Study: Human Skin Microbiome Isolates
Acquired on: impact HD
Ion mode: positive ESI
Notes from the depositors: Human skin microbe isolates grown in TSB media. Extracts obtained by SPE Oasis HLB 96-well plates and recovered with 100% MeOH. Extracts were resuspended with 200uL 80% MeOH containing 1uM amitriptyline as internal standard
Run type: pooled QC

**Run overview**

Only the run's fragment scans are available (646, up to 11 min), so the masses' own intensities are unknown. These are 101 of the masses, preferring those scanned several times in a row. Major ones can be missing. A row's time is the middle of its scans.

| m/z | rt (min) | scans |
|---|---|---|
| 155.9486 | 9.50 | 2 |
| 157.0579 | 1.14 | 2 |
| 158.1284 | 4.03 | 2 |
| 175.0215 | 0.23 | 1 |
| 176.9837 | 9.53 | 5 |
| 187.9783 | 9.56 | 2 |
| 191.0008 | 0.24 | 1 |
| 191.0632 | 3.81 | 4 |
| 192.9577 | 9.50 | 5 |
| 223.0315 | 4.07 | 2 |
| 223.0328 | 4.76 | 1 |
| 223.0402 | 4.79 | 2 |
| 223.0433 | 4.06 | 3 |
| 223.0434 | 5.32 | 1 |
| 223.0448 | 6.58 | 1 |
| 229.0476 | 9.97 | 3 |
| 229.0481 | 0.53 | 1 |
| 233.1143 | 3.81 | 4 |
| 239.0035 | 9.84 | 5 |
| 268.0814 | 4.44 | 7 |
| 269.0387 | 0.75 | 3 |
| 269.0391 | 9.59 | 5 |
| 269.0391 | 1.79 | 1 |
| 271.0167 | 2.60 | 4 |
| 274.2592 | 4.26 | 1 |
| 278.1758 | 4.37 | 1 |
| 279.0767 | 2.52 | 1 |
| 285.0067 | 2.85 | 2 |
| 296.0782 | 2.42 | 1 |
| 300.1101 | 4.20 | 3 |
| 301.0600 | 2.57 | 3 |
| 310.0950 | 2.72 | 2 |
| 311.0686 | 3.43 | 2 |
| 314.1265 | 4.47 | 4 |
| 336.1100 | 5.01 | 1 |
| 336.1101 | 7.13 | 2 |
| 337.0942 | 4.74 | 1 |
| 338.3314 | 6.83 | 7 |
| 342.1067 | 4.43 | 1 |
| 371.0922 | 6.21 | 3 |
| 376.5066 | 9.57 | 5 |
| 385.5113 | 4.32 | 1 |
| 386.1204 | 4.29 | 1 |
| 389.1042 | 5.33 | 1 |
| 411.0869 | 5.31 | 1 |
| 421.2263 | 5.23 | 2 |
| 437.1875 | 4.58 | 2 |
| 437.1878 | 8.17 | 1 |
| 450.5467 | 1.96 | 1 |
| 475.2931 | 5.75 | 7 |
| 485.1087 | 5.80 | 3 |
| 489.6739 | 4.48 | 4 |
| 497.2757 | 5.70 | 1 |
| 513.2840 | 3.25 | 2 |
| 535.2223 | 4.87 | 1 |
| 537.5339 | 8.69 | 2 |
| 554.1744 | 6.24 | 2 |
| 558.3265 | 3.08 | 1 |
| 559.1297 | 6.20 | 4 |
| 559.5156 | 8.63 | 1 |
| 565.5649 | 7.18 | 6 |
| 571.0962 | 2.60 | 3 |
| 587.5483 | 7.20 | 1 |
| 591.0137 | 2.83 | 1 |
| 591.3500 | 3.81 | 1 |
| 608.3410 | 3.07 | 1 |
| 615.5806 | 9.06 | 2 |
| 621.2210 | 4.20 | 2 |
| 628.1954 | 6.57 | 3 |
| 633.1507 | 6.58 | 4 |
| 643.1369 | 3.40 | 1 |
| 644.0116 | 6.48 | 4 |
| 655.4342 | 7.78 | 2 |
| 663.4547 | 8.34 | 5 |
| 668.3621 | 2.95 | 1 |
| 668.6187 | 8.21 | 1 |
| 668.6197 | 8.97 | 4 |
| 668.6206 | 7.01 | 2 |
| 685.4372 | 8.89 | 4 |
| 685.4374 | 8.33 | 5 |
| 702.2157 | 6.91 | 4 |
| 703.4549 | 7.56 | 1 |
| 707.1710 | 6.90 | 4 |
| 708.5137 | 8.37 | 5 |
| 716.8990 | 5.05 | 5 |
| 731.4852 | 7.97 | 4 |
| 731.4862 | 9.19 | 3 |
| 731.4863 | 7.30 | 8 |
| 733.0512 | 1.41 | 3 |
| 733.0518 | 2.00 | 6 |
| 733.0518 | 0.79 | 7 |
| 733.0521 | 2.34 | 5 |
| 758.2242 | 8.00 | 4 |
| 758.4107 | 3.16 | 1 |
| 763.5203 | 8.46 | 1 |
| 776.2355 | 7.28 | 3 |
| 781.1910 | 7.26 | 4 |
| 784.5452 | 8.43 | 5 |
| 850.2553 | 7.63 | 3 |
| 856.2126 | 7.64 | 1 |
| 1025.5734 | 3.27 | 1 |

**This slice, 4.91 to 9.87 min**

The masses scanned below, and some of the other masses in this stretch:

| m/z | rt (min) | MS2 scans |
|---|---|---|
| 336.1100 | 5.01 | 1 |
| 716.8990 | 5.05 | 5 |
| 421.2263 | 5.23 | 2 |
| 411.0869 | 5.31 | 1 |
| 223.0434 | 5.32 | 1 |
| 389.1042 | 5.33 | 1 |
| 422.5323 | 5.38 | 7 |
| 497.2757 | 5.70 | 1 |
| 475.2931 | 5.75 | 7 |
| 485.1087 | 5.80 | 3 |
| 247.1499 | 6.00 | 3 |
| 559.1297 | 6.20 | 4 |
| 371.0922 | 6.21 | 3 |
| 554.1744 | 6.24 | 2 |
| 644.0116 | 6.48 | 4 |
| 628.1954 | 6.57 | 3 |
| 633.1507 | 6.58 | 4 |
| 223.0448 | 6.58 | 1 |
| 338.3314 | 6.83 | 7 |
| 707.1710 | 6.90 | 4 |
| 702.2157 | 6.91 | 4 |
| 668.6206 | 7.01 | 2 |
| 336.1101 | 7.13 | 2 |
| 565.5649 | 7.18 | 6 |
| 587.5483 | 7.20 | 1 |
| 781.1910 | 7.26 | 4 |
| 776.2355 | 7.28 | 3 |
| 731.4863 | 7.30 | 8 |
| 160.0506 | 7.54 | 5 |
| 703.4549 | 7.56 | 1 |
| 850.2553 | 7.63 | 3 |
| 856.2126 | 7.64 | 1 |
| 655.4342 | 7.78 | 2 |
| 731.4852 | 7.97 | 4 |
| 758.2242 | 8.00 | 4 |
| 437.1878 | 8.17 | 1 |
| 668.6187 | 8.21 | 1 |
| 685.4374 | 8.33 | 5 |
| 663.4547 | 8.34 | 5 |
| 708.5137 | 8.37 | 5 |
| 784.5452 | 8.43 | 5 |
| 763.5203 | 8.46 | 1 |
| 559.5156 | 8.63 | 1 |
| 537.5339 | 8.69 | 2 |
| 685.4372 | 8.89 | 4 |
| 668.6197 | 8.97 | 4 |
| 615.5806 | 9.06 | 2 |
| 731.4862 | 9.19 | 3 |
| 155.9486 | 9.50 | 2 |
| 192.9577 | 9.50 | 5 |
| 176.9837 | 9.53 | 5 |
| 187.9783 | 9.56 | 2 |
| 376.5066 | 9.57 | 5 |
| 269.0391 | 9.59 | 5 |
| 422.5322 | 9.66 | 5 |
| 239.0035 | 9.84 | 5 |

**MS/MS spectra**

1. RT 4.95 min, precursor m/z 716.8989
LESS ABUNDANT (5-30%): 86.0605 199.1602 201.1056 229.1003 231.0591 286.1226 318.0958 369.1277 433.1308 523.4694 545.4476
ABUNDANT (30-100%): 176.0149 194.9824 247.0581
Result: By mass alone: 86.0605 C4H8NO+.

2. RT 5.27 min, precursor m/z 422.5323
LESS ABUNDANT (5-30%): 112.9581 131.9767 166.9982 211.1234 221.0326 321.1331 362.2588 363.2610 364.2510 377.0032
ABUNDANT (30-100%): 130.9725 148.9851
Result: Reads as inorganic or metal-containing ion. A better scan would help confirm this. Confidence 0.78.

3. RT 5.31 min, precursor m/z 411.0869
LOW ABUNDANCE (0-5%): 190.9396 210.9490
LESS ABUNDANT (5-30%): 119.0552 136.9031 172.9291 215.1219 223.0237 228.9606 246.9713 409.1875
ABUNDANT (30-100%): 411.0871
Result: Reads as inorganic or metal-containing ion. A better scan would help confirm this. Confidence 0.78.

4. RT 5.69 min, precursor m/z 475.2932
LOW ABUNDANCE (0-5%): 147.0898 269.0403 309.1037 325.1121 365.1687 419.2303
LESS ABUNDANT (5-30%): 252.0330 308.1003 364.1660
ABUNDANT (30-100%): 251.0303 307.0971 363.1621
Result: Best ion formula, uncertain: C26H35N8O+. Another ion of the same compound would help confirm this. Much of the strong signal is not assigned to this ion.

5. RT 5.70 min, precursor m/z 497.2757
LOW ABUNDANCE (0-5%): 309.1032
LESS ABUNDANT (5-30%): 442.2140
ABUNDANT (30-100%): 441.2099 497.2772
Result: Best ion formula, uncertain: C26H34N8NaO+. A better scan would help confirm this.

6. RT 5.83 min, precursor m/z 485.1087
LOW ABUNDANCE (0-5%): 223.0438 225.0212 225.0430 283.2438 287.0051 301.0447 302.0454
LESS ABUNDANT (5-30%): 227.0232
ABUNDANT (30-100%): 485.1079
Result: Reads as siloxane background ion. A better scan would help confirm this. Confidence 0.93.

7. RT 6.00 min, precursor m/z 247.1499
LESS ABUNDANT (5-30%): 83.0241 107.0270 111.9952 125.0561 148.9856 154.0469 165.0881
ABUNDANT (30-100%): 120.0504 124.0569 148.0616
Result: Unknown.

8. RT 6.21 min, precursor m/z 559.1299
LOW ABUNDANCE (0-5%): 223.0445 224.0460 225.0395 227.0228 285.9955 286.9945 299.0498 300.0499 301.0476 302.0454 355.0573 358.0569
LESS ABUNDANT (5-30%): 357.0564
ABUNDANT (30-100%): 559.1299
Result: Best ion formula, uncertain: C26H25ClN6NaO3S+. A better scan would help confirm this. Confidence 0.69.
Structure candidates for C26H25ClN6O3S [M+Na]+, most likely first:
- 8% N#CCCN(C1CCCC1)S(=O)(=O)c1ccc(Nc2ncc3c(n2)-c2ccc(Cl)cc2NC(=O)C3)cc1
- 3% [C-]#[N+]CCN(C1CCCC1)S(=O)(=O)c1ccc(Nc2ncc3c(n2)-c2ccc(Cl)cc2NC(=O)C3)cc1
- 89% something else
Peak formulas, by exact mass:
- 225.0395 C8H11ClN2NaO2+
- 286.9945 C10H5ClN4NaO3+
- 559.1299 precursor

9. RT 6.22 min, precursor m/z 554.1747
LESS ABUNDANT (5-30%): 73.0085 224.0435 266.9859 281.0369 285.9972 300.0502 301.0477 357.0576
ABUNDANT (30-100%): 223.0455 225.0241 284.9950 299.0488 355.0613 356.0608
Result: Best ion formula, uncertain: C26H29ClN7O3S+. Another ion of the same compound would help confirm this. Confidence 0.65.
Peak formulas, by exact mass:
- 225.0241 C10H10ClN2S+
- 284.9950 C8H6ClN6O2S+
- 355.0613 C15H11N6O3S+

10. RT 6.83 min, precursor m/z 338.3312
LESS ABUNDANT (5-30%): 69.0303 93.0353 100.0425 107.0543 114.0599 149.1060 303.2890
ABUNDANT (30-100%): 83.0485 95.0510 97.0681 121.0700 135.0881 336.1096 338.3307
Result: Unassigned.

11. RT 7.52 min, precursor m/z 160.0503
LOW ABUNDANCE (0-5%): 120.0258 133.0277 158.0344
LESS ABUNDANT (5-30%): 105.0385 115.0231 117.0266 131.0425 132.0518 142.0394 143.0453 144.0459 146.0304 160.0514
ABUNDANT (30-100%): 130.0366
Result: Mass differences fit H2O to 142.0394.

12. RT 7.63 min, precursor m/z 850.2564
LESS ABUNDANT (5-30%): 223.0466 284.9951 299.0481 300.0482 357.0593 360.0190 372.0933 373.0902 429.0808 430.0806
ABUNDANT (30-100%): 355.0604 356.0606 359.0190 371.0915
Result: Best ion formula, uncertain: C42H44NO18+. Another ion of the same compound would help confirm this. Confidence 0.78.
Peak formulas, by exact mass:
- 223.0466 C10H9NO5+•
- 300.0482 C12H12O9+•
- 356.0606 C14H14NO10+
- 357.0593 C18H13O8+
- 360.0190 C12H10NO12+
- 371.0915 C23H15O5+
- 429.0808 C21H17O10+

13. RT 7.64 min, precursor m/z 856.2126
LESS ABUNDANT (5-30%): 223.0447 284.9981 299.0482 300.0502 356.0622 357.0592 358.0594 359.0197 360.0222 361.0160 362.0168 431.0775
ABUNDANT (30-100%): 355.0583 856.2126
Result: Best ion formula, uncertain: C42H40NaO18+. The selected precursor is its M+1 isotope peak. Confidence 0.78.

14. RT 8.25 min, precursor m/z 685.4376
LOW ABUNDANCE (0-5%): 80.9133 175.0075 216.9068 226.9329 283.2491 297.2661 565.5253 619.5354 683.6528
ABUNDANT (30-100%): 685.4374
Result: The ion is C42H63NaO4P+. Another ion of the same compound would help confirm this.

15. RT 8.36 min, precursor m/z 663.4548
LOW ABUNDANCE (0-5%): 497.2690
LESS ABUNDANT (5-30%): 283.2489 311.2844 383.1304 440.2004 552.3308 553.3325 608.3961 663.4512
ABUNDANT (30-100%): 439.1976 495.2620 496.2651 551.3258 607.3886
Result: The ion is C42H64O4P+. A better scan would help confirm this.

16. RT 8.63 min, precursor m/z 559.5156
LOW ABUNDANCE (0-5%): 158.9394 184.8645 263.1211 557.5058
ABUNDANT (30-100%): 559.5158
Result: Reads as inorganic or metal-containing ion. Confidence 0.65.

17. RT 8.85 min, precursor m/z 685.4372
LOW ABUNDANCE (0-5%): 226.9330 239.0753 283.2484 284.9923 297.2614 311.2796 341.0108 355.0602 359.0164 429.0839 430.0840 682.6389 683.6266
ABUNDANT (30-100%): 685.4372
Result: The ion is C42H63NaO4P+. Another ion of the same compound would help confirm this.

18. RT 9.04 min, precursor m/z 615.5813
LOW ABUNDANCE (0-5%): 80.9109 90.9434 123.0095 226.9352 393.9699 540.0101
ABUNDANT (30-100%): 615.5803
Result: Reads as inorganic or metal-containing ion. Confidence 0.80.

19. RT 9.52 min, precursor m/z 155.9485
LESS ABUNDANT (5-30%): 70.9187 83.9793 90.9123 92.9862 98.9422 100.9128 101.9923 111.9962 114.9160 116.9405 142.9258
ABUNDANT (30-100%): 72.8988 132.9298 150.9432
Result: Reads as inorganic or metal-containing ion. Confidence 0.80.

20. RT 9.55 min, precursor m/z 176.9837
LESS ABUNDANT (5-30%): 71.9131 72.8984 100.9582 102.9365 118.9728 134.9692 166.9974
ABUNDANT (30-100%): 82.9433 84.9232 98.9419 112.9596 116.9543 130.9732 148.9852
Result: Reads as inorganic or metal-containing ion. Confidence 0.80.

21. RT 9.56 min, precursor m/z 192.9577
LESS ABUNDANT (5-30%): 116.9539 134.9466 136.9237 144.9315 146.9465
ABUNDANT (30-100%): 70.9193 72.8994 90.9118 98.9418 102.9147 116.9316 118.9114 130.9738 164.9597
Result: Reads as inorganic or metal-containing ion. Confidence 0.80.

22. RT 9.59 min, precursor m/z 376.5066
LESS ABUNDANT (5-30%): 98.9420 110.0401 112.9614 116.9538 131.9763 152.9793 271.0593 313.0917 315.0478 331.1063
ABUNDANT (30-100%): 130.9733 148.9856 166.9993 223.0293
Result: Reads as inorganic or metal-containing ion. A better scan would help confirm this. Confidence 0.77.

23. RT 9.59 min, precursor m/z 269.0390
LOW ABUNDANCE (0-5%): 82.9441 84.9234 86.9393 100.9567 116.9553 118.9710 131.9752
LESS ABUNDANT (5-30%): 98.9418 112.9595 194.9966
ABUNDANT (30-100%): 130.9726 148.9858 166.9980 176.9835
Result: Reads as inorganic or metal-containing ion. Confidence 0.80.

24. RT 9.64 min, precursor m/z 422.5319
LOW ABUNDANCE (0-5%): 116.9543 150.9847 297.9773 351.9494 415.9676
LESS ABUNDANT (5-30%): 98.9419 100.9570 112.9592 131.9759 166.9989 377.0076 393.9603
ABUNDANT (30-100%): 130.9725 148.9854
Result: Reads as inorganic or metal-containing ion. Confidence 0.80.

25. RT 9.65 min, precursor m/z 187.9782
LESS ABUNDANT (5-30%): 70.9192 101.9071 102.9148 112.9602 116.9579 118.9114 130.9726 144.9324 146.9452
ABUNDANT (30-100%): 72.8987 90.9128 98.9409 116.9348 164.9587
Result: Reads as inorganic or metal-containing ion. Confidence 0.80.

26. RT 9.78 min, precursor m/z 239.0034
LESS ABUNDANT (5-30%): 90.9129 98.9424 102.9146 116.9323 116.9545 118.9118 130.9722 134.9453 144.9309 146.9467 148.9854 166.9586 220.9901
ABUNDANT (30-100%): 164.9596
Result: Reads as inorganic or metal-containing ion. Confidence 0.80.

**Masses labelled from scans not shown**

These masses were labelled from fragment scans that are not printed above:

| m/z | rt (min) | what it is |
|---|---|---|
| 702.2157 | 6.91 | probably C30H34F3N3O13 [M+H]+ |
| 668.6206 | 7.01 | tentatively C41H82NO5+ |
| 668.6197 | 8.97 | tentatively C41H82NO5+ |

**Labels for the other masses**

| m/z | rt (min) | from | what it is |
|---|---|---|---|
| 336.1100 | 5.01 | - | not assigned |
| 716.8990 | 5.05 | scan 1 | not assigned |
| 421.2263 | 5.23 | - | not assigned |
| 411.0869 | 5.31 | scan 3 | probably an inorganic or metal-containing ion |
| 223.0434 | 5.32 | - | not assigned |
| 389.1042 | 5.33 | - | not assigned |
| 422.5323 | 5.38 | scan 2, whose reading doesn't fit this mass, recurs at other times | not assigned (perhaps background, or a peak's tail) |
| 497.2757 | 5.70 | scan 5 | tentatively C26H34N8NaO+ |
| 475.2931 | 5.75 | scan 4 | tentatively C26H35N8O+ (the spectrum may be mixed) |
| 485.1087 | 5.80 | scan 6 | probably a siloxane background ion |
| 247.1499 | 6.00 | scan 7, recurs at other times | not assigned (perhaps background, or a peak's tail) |
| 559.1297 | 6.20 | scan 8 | tentatively C26H25ClN6NaO3S+ |
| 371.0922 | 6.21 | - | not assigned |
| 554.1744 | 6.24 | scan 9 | tentatively C26H29ClN7O3S+ |
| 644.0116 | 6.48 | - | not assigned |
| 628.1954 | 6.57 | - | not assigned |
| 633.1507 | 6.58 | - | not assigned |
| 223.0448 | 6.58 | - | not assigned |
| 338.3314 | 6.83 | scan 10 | not assigned |
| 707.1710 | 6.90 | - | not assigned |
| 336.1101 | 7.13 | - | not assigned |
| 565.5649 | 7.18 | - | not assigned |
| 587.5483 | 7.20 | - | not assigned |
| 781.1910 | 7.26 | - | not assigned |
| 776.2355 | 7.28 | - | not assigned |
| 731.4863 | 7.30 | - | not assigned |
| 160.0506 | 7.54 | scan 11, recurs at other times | not assigned (perhaps background, or a peak's tail) |
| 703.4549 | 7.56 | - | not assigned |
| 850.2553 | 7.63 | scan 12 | tentatively C42H44NO18+ |
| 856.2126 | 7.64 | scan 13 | perhaps an isotope peak of C42H40NaO18+ |
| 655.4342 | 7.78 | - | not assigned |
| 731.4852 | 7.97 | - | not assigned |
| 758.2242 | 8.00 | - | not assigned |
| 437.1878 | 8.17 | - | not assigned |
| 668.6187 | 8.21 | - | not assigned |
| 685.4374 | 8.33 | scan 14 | probably C42H63NaO4P+ |
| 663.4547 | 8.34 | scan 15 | probably C42H64O4P+ |
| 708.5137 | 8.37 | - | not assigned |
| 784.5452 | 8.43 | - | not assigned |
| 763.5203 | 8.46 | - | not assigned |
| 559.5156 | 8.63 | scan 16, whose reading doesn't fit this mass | not assigned |
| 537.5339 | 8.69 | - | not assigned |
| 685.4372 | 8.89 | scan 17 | probably C42H63NaO4P+ |
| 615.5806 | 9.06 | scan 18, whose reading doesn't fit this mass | not assigned |
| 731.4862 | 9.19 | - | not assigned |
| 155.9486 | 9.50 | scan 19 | probably an inorganic or metal-containing ion |
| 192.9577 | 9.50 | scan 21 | probably an inorganic or metal-containing ion |
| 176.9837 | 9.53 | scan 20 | probably an inorganic or metal-containing ion |
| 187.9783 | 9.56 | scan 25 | probably an inorganic or metal-containing ion |
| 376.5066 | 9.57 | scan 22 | probably an inorganic or metal-containing ion |
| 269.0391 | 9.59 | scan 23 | probably an inorganic or metal-containing ion |
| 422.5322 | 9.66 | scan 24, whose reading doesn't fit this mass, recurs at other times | not assigned (perhaps background, or a peak's tail) |
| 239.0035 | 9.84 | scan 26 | probably an inorganic or metal-containing ion |